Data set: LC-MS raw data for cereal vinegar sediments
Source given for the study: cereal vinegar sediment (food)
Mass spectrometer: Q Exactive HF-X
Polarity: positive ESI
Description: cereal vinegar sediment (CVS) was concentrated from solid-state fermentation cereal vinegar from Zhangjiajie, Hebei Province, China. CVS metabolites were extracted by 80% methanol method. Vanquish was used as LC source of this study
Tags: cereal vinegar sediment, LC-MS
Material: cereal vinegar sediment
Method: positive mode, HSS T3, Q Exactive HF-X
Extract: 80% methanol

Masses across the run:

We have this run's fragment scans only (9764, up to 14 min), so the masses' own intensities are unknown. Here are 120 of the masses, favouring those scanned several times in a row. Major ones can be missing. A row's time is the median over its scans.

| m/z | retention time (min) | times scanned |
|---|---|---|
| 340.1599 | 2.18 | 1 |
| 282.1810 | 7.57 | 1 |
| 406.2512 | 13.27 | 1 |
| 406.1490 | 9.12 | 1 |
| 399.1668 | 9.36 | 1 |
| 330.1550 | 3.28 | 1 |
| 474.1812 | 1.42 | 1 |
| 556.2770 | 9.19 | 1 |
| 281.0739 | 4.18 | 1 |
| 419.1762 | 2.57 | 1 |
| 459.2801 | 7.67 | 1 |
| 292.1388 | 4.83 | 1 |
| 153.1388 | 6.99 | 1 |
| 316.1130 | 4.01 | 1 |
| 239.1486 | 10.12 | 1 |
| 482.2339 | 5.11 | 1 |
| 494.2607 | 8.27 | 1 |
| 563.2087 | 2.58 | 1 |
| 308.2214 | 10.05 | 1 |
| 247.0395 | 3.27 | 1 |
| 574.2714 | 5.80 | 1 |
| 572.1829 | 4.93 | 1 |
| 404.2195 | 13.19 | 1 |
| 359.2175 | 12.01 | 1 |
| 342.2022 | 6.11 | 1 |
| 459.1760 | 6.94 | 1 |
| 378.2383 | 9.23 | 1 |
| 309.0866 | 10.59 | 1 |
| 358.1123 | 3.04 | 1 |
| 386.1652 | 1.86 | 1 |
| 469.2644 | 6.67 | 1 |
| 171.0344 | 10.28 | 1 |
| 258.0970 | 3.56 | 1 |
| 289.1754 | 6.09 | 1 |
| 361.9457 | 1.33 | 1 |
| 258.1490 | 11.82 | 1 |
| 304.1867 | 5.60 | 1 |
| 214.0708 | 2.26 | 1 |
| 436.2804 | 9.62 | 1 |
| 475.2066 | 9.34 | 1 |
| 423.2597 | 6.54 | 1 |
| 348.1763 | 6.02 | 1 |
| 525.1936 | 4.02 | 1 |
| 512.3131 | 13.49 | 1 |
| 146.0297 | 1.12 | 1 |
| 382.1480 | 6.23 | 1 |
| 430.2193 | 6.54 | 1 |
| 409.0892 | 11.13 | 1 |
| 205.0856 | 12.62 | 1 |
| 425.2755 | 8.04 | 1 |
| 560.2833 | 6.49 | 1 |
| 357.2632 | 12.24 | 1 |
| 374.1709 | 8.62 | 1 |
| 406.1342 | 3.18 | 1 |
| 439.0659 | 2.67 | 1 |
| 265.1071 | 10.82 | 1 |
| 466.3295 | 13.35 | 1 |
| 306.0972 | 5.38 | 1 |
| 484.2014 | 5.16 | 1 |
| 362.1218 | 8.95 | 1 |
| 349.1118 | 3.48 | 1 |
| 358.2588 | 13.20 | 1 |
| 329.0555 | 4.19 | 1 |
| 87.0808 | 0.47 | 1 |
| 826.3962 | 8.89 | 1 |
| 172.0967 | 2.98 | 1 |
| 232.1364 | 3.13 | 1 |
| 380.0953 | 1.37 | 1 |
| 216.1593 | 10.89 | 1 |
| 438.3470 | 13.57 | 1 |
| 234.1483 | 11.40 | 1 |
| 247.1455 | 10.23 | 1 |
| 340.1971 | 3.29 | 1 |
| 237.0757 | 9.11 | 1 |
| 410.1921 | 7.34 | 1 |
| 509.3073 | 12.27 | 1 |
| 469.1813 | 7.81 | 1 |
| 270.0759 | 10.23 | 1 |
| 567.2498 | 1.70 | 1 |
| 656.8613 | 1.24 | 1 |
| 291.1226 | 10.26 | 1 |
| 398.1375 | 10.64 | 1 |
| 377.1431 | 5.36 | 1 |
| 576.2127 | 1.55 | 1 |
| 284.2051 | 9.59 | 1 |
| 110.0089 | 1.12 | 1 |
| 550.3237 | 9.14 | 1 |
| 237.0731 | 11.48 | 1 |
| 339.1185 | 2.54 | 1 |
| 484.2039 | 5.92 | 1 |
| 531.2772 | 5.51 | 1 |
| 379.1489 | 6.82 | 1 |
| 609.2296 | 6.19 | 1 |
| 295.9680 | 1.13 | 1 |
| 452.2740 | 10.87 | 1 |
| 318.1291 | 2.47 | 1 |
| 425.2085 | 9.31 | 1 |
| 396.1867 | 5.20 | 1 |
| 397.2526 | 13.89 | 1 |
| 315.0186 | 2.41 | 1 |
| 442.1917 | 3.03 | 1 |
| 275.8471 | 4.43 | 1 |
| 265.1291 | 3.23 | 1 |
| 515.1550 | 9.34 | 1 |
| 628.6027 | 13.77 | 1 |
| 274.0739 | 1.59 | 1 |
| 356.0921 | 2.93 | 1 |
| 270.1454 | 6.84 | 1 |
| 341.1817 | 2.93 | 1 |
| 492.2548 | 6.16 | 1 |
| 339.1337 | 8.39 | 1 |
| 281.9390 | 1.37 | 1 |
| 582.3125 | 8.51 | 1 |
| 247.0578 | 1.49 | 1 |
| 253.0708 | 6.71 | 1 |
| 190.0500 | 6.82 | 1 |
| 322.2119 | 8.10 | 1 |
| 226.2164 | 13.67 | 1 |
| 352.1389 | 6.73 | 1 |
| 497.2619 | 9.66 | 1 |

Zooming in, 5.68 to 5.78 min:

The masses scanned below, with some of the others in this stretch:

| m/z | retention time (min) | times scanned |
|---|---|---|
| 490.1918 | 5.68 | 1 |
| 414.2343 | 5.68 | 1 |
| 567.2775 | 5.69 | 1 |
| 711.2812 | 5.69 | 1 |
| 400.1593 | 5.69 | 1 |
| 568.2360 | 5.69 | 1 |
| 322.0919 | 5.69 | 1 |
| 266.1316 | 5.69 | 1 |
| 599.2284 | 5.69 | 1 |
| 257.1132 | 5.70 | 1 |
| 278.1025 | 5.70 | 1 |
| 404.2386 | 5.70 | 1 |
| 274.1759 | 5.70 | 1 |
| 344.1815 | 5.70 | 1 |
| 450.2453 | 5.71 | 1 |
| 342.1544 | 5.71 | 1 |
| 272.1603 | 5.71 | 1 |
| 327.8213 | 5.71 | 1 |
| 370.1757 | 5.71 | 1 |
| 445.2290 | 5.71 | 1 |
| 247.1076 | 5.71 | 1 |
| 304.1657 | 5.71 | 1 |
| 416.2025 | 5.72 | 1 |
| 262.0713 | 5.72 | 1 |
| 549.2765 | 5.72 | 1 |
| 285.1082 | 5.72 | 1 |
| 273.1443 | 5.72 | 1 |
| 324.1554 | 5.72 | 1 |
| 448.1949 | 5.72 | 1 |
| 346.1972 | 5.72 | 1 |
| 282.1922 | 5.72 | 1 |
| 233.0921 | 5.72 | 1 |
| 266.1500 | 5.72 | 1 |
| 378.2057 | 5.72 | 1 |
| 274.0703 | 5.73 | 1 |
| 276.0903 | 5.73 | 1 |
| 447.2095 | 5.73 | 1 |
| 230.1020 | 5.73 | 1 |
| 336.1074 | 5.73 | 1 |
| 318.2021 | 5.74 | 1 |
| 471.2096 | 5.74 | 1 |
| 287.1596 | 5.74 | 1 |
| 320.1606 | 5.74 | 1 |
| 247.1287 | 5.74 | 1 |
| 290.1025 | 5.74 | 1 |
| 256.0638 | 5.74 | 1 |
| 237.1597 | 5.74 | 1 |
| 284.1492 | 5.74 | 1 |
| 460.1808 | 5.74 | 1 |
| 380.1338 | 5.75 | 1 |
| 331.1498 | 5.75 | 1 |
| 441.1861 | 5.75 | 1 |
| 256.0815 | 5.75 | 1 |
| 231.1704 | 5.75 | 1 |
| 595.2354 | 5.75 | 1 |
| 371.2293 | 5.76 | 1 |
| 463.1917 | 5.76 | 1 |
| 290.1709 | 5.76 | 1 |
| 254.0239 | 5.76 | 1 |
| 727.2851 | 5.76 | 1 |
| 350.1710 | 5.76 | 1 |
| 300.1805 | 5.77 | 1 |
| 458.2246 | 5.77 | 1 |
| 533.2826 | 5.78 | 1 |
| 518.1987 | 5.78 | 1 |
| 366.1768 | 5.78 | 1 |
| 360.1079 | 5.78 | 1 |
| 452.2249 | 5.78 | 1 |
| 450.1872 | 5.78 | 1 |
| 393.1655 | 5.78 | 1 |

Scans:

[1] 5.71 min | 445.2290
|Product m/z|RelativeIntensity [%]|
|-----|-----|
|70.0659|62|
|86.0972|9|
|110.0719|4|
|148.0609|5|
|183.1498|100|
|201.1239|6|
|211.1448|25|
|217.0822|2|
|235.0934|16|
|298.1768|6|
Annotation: Ion C19H33N4O8+, likely [M+H]+ of C19H32N4O8; structure open. Confidence 0.99. Likely class: Polypeptides.
Assigned peaks:
70.0659 C4H8N+
86.0972 C5H12N+
110.0719 C5H8N3+
148.0609 C5H10NO4+
183.1498 C10H19N2O+
201.1239 C9H17N2O3+
211.1448 C11H19N2O2+
235.0934 C8H15N2O6+
298.1768 C14H24N3O4+

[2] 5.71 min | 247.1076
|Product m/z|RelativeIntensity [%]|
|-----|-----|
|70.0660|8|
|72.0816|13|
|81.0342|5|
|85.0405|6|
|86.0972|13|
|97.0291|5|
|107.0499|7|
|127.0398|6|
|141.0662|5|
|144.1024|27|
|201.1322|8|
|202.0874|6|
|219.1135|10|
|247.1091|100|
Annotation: The ion is C13H15N2O3+. Confidence 0.99.
Assigned peaks:
70.0660 C4H8N+
72.0816 C4H10N+
81.0342 C5H5O+
85.0405 C3H5N2O+
97.0291 C5H5O2+
107.0499 C7H7O+
127.0398 C6H7O3+
141.0662 C6H9N2O2+
202.0874 C12H12NO2+ loss of CH3NO
219.1135 C12H15N2O2+ loss of CO
247.1091 C13H15N2O3+ precursor

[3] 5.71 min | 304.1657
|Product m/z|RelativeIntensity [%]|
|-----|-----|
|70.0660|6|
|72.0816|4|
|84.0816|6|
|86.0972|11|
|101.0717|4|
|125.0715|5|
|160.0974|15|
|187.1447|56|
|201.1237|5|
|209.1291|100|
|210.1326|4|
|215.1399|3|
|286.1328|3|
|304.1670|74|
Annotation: Tentative composition C16H22N3O3+. Confidence 0.53.
Assigned peaks:
70.0660 C4H8N+
72.0816 C4H10N+
84.0816 C5H10N+
86.0972 C5H12N+
125.0715 C6H9N2O+
160.0974 C7H14NO3+
201.1237 C9H17N2O3+
209.1291 C11H17N2O2+ loss of C5H5NO
304.1670 C16H22N3O3+ precursor

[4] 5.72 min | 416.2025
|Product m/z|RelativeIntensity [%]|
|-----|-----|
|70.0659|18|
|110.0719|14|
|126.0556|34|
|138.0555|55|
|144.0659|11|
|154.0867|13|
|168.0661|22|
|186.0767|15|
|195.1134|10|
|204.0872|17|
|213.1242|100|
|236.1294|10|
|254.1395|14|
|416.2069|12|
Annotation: Tentative composition C18H30N3O8+. Confidence 0.72.
Assigned peaks:
70.0659 C4H8N+
110.0719 C5H8N3+
126.0556 C6H8NO2+
138.0555 C7H8NO2+
144.0659 C6H10NO3+
154.0867 C8H12NO2+
168.0661 C8H10NO3+
186.0767 C8H12NO4+
195.1134 C10H15N2O2+
204.0872 C8H14NO5+
213.1242 C10H17N2O3+
236.1294 C13H18NO3+
254.1395 C13H20NO4+
416.2069 C18H30N3O8+ precursor

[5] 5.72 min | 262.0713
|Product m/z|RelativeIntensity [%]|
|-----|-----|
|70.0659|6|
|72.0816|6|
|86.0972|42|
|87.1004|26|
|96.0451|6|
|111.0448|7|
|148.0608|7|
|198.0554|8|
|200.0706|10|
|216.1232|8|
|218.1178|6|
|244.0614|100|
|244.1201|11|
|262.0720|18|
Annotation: The ion is C13H12NO5+. Confidence 1.00.
Assigned peaks:
96.0451 C5H6NO+
111.0448 C6H7O2+
198.0554 C12H8NO2+ loss of CH2O2 + H2O
200.0706 C12H10NO2+ loss of CH2O3
244.0614 C13H10NO4+ loss of H2O
262.0720 C13H12NO5+ precursor

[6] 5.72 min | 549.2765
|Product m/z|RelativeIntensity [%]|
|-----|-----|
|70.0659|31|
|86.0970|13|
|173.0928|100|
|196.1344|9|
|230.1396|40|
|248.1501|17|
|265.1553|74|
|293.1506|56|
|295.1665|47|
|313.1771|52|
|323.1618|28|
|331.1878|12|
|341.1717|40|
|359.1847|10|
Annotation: Tentative composition C23H41N4O11+. This ion alone may not settle the call. Confidence 0.87.
Assigned peaks:
70.0659 C4H8N+
86.0970 C5H12N+
173.0928 C7H13N2O3+
196.1344 C11H18NO2+
230.1396 C11H20NO4+
248.1501 C11H22NO5+
265.1553 C14H21N2O3+
293.1506 C15H21N2O4+
295.1665 C15H23N2O4+
313.1771 C15H25N2O5+
323.1618 C16H23N2O5+
331.1878 C15H27N2O6+
341.1717 C16H25N2O6+

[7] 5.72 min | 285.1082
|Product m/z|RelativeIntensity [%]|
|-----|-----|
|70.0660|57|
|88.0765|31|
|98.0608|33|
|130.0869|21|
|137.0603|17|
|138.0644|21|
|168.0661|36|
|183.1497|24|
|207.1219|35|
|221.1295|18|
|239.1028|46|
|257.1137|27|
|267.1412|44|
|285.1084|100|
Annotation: Ion C12H17N2O6+, likely [M+H]+ of C12H16N2O6; structure open. Confidence 0.83.
Assigned peaks:
70.0660 C4H8N+
88.0765 C4H10NO+
98.0608 C5H8NO+
130.0869 C6H12NO2+
137.0603 C8H9O2+
168.0661 C8H10NO3+
239.1028 C11H15N2O4+ loss of CH2O2
257.1137 C11H17N2O5+ loss of CO
285.1084 C12H17N2O6+ precursor

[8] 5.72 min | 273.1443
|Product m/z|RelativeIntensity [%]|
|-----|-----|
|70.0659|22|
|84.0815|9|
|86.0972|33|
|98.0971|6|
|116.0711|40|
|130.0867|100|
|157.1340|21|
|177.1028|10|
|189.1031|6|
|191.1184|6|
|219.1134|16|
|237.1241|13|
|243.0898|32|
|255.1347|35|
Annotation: Ion C12H21N2O5+, likely [M+H]+ of C12H20N2O5; structure open. Confidence 0.86. Likely class: Carboxylic acids and derivatives.
Assigned peaks:
70.0659 C4H8N+
84.0815 C5H10N+
86.0972 C5H12N+
98.0971 C6H12N+
116.0711 C5H10NO2+
130.0867 C6H12NO2+
157.1340 C8H17N2O+
177.1028 C10H13N2O+
189.1031 C11H13N2O+
191.1184 C11H15N2O+
219.1134 C12H15N2O2+ loss of 3 H2O
237.1241 C12H17N2O3+ loss of 2 H2O
255.1347 C12H19N2O4+ loss of H2O

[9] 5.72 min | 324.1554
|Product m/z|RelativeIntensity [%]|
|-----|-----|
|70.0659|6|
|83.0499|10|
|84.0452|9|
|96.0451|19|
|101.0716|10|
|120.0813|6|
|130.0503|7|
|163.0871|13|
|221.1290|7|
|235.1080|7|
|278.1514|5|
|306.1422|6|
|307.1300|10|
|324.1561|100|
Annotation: Ion C15H22N3O5+, likely [M+H]+ of C15H21N3O5; structure open. Confidence 0.86.
Assigned peaks:
70.0659 C4H8N+
83.0499 C5H7O+
84.0452 C4H6NO+
96.0451 C5H6NO+
101.0716 C4H9N2O+
120.0813 C8H10N+
130.0503 C5H8NO3+
163.0871 C9H11N2O+
221.1290 C12H17N2O2+
235.1080 C12H15N2O3+ loss of C3H7NO2
278.1514 C14H20N3O3+ loss of CH2O2
307.1300 C15H19N2O5+ loss of NH3
324.1561 C15H22N3O5+ precursor

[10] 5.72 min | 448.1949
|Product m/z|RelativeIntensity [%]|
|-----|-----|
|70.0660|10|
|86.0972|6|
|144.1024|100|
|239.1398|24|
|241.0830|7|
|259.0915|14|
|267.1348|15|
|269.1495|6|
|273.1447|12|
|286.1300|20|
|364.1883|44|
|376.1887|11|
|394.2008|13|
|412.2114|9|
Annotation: By mass alone: 144.1024 C7H14NO2+, 86.0972 C5H12N+, 70.0660 C4H8N+. No formula scored well. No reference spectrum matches.

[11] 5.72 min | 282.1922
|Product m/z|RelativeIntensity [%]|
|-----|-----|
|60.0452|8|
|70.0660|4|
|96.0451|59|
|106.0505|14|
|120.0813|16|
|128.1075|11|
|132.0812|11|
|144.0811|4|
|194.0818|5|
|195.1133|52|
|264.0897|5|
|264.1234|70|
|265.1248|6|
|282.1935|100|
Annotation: By mass alone: 106.0505 C3H8NO3+, 70.0660 C4H8N+, 60.0452 C2H6NO+. No formula scored well. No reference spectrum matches.

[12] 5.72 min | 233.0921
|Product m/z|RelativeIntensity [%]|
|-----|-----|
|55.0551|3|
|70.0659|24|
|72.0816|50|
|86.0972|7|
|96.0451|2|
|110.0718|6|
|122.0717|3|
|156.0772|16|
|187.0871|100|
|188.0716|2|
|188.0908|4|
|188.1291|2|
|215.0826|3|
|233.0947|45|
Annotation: The ion is C12H13N2O3+. Confidence 0.97.
Assigned peaks:
70.0659 C4H8N+
187.0871 C11H11N2O+ loss of CH2O2
233.0947 C12H13N2O3+ precursor

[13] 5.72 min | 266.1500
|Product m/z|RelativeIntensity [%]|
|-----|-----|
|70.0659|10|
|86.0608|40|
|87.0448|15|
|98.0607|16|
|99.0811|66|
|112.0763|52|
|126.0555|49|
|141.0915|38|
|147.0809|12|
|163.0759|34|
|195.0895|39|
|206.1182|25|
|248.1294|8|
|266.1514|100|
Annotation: Tentative composition C13H20N3O3+. Confidence 0.56.
Assigned peaks:
70.0659 C4H8N+
86.0608 C4H8NO+
87.0448 C4H7O2+
98.0607 C5H8NO+
99.0811 C6H11O+
112.0763 C6H10NO+
126.0555 C6H8NO2+
141.0915 C8H13O2+
147.0809 C10H11O+
163.0759 C10H11O2+
195.0895 C10H13NO3+•
206.1182 C12H16NO2+ loss of CH4N2O
266.1514 C13H20N3O3+ precursor

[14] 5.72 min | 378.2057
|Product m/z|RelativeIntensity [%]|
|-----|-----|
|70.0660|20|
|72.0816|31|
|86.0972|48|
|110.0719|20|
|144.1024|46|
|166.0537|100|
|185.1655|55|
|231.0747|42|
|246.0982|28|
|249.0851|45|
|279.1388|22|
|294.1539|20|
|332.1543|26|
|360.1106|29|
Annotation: Ion C16H32N3O5S+, likely [M+H]+ of C16H31N3O5S; structure open. Confidence 0.96.
Assigned peaks:
70.0660 C4H8N+
72.0816 C4H10N+
86.0972 C5H12N+
110.0719 C5H8N3+
144.1024 C7H14NO2+
166.0537 C5H12NO3S+
185.1655 C10H21N2O+
279.1388 C11H23N2O4S+ loss of C5H9NO
332.1543 C15H26NO5S+ loss of CH6N2

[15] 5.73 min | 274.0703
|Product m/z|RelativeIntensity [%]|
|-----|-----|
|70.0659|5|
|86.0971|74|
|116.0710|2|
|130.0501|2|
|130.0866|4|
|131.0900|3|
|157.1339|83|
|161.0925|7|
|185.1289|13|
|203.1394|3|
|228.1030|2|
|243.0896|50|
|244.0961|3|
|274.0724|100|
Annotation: By mass alone: 130.0866 C6H12NO2+, 86.0971 C5H12N+, 70.0659 C4H8N+. No formula scored well. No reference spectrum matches.

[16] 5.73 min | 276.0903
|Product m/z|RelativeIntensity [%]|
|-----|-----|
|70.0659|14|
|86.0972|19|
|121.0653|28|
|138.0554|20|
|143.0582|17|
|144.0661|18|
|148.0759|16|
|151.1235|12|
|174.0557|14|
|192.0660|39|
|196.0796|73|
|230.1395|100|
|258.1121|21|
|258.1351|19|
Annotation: By mass alone: 144.0661 C6H10NO3+, 138.0554 C7H8NO2+, 121.0653 C8H9O+, 86.0972 C5H12N+, 70.0659 C4H8N+. No formula scored well. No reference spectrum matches.

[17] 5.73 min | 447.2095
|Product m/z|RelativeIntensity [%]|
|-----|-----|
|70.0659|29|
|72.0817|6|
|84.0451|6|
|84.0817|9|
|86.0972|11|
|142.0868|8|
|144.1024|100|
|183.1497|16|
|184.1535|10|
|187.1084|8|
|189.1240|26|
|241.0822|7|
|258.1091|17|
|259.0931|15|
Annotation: By mass alone: 144.1024 C7H14NO2+, 142.0868 C7H12NO2+, 86.0972 C5H12N+, 84.0817 C5H10N+, 84.0451 C4H6NO+, 70.0659 C4H8N+. Ranked ion formulas (unconfirmed): C21H32N2NaO7+ 0.28; C18H31N4O9+ 0.08. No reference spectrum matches.

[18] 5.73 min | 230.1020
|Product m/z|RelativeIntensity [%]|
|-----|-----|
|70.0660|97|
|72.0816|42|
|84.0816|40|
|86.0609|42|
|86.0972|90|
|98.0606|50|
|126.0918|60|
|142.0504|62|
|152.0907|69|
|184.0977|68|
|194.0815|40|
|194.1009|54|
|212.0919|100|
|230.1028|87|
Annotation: Ion C10H16NO5+, likely [M+H]+ of C10H15NO5; structure open. Confidence 0.83.
Assigned peaks:
70.0660 C4H8N+
72.0816 C4H10N+
84.0816 C5H10N+
86.0609 C4H8NO+
86.0972 C5H12N+
98.0606 C5H8NO+
126.0918 C7H12NO+
142.0504 C6H8NO3+ loss of C4H8O2
184.0977 C9H14NO3+ loss of CH2O2
194.0815 C10H12NO3+ loss of 2 H2O
212.0919 C10H14NO4+ loss of H2O
230.1028 C10H16NO5+ precursor

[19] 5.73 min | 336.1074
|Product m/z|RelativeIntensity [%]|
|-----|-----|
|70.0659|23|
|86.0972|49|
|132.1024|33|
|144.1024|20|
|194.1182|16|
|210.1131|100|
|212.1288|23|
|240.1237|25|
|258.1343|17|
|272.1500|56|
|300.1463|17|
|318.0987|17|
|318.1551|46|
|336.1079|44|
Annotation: Losses from the precursor: H2O to 318.0987. By mass alone: 144.1024 C7H14NO2+, 132.1024 C6H14NO2+, 86.0972 C5H12N+, 70.0659 C4H8N+. No formula scored well. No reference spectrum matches.

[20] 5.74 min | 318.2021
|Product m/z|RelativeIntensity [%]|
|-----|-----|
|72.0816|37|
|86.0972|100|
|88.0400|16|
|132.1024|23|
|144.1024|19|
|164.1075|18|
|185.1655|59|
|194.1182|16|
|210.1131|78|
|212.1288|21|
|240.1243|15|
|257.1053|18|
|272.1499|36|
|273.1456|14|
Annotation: Tentative composition C14H28N3O5+. Confidence 0.54.
Structure candidates for C14H27N3O5 [M+H]+, most likely first:
Leu-Val-Ser, CC(C)CC(N)C(=O)NC(C(=O)NC(CO)C(=O)O)C(C)C: 15%
Val-Leu-Ser, CC(C)CC(NC(=O)C(N)C(C)C)C(=O)NC(CO)C(=O)O: 7%
Val-Ile-Ser, CCC(C)C(NC(=O)C(N)C(C)C)C(=O)NC(CO)C(=O)O: 6%
Ile-Val-Ser, CCC(C)C(N)C(=O)NC(C(=O)NC(CO)C(=O)O)C(C)C: 4%
not listed: 68%
Assigned peaks:
72.0816 C4H10N+
86.0972 C5H12N+
88.0400 C3H6NO2+
132.1024 C6H14NO2+
144.1024 C7H14NO2+
164.1075 C10H14NO+
185.1655 C10H21N2O+
194.1182 C11H16NO2+
210.1131 C11H16NO3+
212.1288 C11H18NO3+
240.1243 C12H18NO4+
272.1499 C13H22NO5+ loss of CH6N2
273.1456 C12H21N2O5+ loss of C2H7N

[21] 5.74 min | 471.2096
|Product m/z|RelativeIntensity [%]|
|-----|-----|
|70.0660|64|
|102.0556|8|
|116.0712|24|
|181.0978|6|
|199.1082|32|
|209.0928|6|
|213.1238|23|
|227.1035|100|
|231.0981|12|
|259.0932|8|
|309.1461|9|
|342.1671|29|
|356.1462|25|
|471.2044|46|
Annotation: Ion C20H31N4O9+, likely [M+H]+ of C20H30N4O9; structure open. Confidence 0.98. Likely class: Polypeptides.
Assigned peaks:
70.0660 C4H8N+
102.0556 C4H8NO2+
116.0712 C5H10NO2+
181.0978 C9H13N2O2+
199.1082 C9H15N2O3+
209.0928 C10H13N2O3+
213.1238 C10H17N2O3+
227.1035 C10H15N2O4+
231.0981 C9H15N2O5+
259.0932 C10H15N2O6+
309.1461 C15H21N2O5+
342.1671 C15H24N3O6+
356.1462 C15H22N3O7+

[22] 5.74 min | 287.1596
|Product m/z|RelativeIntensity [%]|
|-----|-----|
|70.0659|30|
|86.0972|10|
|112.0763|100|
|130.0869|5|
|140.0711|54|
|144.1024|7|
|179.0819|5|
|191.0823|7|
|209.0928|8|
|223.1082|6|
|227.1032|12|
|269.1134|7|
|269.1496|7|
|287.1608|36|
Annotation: Tentative composition C13H23N2O5+. Confidence 0.56.
Assigned peaks:
70.0659 C4H8N+
86.0972 C5H12N+
112.0763 C6H10NO+
130.0869 C6H12NO2+
140.0711 C7H10NO2+
144.1024 C7H14NO2+
191.0823 C10H11N2O2+
209.0928 C10H13N2O3+
223.1082 C11H15N2O3+
227.1032 C10H15N2O4+ loss of C3H8O
287.1608 C13H23N2O5+ precursor

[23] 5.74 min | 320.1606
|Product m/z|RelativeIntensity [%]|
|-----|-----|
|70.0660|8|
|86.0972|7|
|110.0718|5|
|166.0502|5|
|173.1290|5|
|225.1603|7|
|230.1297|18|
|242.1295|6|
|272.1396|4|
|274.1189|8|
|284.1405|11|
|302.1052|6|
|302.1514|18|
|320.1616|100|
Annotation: C16H22N3O4+ fits the precursor's mass; [M+H]+ of C16H21N3O4. Structure not assigned.
Assigned peaks:
70.0660 C4H8N+
86.0972 C5H12N+
110.0718 C5H8N3+
166.0502 C8H8NO3+
173.1290 C8H17N2O2+
230.1297 C13H16N3O+ loss of C3H6O3
242.1295 C14H16N3O+ loss of C2H6O3
272.1396 C15H18N3O2+ loss of CH4O2
274.1189 C14H16N3O3+ loss of C2H6O
284.1405 C16H18N3O2+ loss of 2 H2O
302.1514 C16H20N3O3+ loss of H2O
320.1616 C16H22N3O4+ precursor

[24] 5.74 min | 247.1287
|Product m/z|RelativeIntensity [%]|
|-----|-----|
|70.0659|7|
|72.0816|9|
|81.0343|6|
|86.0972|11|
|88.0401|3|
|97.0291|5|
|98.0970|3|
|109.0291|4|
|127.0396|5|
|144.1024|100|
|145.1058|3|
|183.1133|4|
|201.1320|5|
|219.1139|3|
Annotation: Ion C10H19N2O5+, likely [M+H]+ of C10H18N2O5; structure open. Confidence 1.00. Likely class: Carboxylic acids and derivatives.
Assigned peaks:
70.0659 C4H8N+
72.0816 C4H10N+
81.0343 C5H5O+
86.0972 C5H12N+
97.0291 C5H5O2+
127.0396 C6H7O3+
144.1024 C7H14NO2+

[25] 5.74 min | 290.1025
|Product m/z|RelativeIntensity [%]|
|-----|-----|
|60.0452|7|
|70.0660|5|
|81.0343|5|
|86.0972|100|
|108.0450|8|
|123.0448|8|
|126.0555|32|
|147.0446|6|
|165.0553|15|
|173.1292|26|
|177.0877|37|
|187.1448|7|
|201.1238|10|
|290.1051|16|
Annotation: Tentative composition C15H16NO5+.

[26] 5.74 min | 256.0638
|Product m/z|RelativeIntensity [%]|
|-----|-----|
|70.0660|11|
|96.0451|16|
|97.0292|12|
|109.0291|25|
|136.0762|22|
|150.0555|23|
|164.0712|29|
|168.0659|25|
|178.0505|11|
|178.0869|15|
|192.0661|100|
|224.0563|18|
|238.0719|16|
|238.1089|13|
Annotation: Tentative composition C11H14NO4S+. The call may need more than this one scan. Confidence 0.67.
Assigned peaks:
70.0660 C4H8N+
96.0451 C5H6NO+
97.0292 C5H5O2+
109.0291 C6H5O2+
136.0762 C8H10NO+
150.0555 C8H8NO2+
164.0712 C9H10NO2+ loss of C2H4O2S
168.0659 C8H10NO3+ loss of C3H4OS
178.0505 C9H8NO3+ loss of C2H6OS
178.0869 C10H12NO2+ loss of CH2O2S
192.0661 C10H10NO3+ loss of CH4OS

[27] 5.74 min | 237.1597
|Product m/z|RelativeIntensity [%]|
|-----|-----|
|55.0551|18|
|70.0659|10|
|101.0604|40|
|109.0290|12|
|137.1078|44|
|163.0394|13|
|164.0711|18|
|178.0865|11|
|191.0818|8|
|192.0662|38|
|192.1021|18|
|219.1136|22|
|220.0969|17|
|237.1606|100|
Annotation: Tentative composition C13H21N2O2+. Confidence 0.59.
Assigned peaks:
55.0551 C4H7+
70.0659 C4H8N+
101.0604 C5H9O2+
109.0290 C6H5O2+
137.1078 C8H13N2+
164.0711 C9H10NO2+ loss of C4H11N
178.0865 C10H12NO2+ loss of C3H9N
192.1021 C11H14NO2+ loss of C2H7N
237.1606 C13H21N2O2+ precursor

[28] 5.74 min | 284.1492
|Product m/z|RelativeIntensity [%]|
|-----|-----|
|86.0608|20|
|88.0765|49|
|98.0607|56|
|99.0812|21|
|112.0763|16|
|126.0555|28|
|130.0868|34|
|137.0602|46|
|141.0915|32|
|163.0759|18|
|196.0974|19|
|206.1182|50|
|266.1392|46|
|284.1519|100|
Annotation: Ion C14H22NO5+, likely [M+H]+ of C14H21NO5; structure open. Confidence 0.86.
Assigned peaks:
86.0608 C4H8NO+
88.0765 C4H10NO+
98.0607 C5H8NO+
99.0812 C6H11O+
112.0763 C6H10NO+
126.0555 C6H8NO2+
130.0868 C6H12NO2+
137.0602 C8H9O2+
141.0915 C8H13O2+
163.0759 C10H11O2+
196.0974 C10H14NO3+ loss of C4H8O2
206.1182 C12H16NO2+ loss of C2H6O3
266.1392 C14H20NO4+ loss of H2O
284.1519 C14H22NO5+ precursor

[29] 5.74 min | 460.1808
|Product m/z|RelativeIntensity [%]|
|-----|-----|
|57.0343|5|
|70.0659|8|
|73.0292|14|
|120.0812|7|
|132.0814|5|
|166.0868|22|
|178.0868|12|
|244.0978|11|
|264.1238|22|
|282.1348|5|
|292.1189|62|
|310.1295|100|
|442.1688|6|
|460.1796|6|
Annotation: The ion is C20H30NO11+. Confidence 1.00. Likely class: Carboxylic acids and derivatives.
Assigned peaks:
57.0343 C3H5O+
70.0659 C4H8N+
73.0292 C3H5O2+
120.0812 C8H10N+
132.0814 C9H10N+
166.0868 C9H12NO2+
178.0868 C10H12NO2+
244.0978 C14H14NO3+
264.1238 C14H18NO4+
282.1348 C14H20NO5+
292.1189 C15H18NO5+
310.1295 C15H20NO6+
460.1796 C20H30NO11+ precursor

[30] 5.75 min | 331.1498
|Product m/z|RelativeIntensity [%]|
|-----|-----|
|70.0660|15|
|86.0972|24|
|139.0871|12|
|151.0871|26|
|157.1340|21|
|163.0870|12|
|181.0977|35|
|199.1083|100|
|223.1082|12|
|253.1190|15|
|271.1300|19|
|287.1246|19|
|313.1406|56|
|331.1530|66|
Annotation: The ion is C14H23N2O7+. Confidence 0.99.
Assigned peaks:
70.0660 C4H8N+
86.0972 C5H12N+
139.0871 C7H11N2O+
151.0871 C8H11N2O+
157.1340 C8H17N2O+
163.0870 C9H11N2O+
181.0977 C9H13N2O2+
199.1083 C9H15N2O3+
223.1082 C11H15N2O3+
253.1190 C12H17N2O4+ loss of C2H6O3
271.1300 C12H19N2O5+ loss of C2H4O2
287.1246 C12H19N2O6+ loss of C2H4O
313.1406 C14H21N2O6+ loss of H2O
331.1530 C14H23N2O7+ precursor

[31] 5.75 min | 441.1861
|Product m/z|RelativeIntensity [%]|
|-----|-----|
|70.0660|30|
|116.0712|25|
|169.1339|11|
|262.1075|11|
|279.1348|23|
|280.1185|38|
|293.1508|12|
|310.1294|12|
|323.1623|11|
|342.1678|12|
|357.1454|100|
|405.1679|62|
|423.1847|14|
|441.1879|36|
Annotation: Losses from the precursor: 2 H2O to 405.1679, C6H10O5 to 279.1348. By mass alone: 116.0712 C5H10NO2+, 70.0660 C4H8N+. Ranked ion formulas (unconfirmed): C20H29N2O9+ 0.43. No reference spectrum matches.

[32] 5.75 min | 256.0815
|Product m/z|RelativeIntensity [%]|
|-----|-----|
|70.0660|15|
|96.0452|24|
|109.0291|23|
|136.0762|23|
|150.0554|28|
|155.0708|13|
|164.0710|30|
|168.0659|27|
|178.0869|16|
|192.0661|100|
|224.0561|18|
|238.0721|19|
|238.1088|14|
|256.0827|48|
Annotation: The ion is C11H14NO6+. Confidence 1.00.
Assigned peaks:
70.0660 C4H8N+
96.0452 C5H6NO+
109.0291 C6H5O2+
136.0762 C8H10NO+
150.0554 C8H8NO2+
155.0708 C8H11O3+
164.0710 C9H10NO2+ loss of C2H4O4
168.0659 C8H10NO3+ loss of C3H4O3
178.0869 C10H12NO2+ loss of CH2O4
192.0661 C10H10NO3+ loss of CH2O2 + H2O
224.0561 C10H10NO5+ loss of CH4O
238.0721 C11H12NO5+ loss of H2O
256.0827 C11H14NO6+ precursor

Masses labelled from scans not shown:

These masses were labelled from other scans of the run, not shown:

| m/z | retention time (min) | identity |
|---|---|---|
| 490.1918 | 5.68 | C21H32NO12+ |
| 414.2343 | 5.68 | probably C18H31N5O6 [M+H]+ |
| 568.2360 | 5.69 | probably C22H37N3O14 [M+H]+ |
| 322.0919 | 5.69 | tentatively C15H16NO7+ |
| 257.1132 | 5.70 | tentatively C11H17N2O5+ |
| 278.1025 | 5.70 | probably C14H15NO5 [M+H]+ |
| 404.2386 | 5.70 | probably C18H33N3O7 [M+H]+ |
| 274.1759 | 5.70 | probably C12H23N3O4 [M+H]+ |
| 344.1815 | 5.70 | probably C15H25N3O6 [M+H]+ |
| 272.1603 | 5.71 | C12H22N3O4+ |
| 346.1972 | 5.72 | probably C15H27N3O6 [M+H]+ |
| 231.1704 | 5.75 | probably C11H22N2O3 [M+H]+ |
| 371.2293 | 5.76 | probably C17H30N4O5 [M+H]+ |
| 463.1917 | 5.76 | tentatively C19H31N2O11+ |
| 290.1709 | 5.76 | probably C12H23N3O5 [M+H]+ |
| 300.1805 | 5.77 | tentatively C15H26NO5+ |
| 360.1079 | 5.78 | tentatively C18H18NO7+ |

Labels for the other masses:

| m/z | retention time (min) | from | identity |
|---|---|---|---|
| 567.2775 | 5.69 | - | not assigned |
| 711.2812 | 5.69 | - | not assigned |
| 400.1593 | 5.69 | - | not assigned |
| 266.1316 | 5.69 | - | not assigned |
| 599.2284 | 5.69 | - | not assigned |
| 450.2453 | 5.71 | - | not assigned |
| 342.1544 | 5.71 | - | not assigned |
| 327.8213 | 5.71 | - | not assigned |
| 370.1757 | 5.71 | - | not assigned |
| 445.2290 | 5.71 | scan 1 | probably C19H32N4O8 [M+H]+ |
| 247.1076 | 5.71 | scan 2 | C13H15N2O3+ |
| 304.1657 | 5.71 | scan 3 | tentatively C16H22N3O3+ |
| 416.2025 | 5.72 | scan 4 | tentatively C18H30N3O8+ |
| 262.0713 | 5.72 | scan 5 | C13H12NO5+ |
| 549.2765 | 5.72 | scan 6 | tentatively C23H41N4O11+ |
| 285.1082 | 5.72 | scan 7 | probably C12H16N2O6 [M+H]+ |
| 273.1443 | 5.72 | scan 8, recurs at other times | probably C12H20N2O5 [M+H]+ (perhaps background, or a peak's tail) |
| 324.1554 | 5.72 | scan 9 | probably C15H21N3O5 [M+H]+ |
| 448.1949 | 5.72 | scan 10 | not assigned |
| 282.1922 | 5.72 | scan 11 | not assigned |
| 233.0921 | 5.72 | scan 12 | C12H13N2O3+ |
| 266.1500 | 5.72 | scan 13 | tentatively C13H20N3O3+ |
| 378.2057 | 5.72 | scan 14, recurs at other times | probably C16H31N3O5S [M+H]+ (perhaps background, or a peak's tail) |
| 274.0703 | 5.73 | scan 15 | not assigned |
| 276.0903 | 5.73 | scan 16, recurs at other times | not assigned (perhaps background, or a peak's tail) |
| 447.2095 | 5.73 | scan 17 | not assigned |
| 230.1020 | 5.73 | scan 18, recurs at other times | probably C10H15NO5 [M+H]+ (perhaps background, or a peak's tail) |
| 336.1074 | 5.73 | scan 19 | not assigned |
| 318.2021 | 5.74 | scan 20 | tentatively C14H28N3O5+ |
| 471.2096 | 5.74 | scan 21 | probably C20H30N4O9 [M+H]+ |
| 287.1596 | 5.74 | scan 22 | tentatively C13H23N2O5+ |
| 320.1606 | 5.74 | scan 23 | probably C16H21N3O4 [M+H]+ |
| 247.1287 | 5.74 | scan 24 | probably C10H18N2O5 [M+H]+ |
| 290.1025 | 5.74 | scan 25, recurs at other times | tentatively C15H16NO5+ (perhaps background, or a peak's tail) |
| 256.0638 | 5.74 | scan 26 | tentatively C11H14NO4S+ |
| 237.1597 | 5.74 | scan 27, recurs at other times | tentatively C13H21N2O2+ (perhaps background, or a peak's tail) |
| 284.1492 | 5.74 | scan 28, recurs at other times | probably C14H21NO5 [M+H]+ (perhaps background, or a peak's tail) |
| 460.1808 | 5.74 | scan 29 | C20H30NO11+ |
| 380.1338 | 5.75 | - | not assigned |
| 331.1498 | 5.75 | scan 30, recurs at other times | C14H23N2O7+ (perhaps background, or a peak's tail) |
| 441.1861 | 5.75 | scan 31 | not assigned |
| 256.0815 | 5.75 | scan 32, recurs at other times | C11H14NO6+ (perhaps background, or a peak's tail) |
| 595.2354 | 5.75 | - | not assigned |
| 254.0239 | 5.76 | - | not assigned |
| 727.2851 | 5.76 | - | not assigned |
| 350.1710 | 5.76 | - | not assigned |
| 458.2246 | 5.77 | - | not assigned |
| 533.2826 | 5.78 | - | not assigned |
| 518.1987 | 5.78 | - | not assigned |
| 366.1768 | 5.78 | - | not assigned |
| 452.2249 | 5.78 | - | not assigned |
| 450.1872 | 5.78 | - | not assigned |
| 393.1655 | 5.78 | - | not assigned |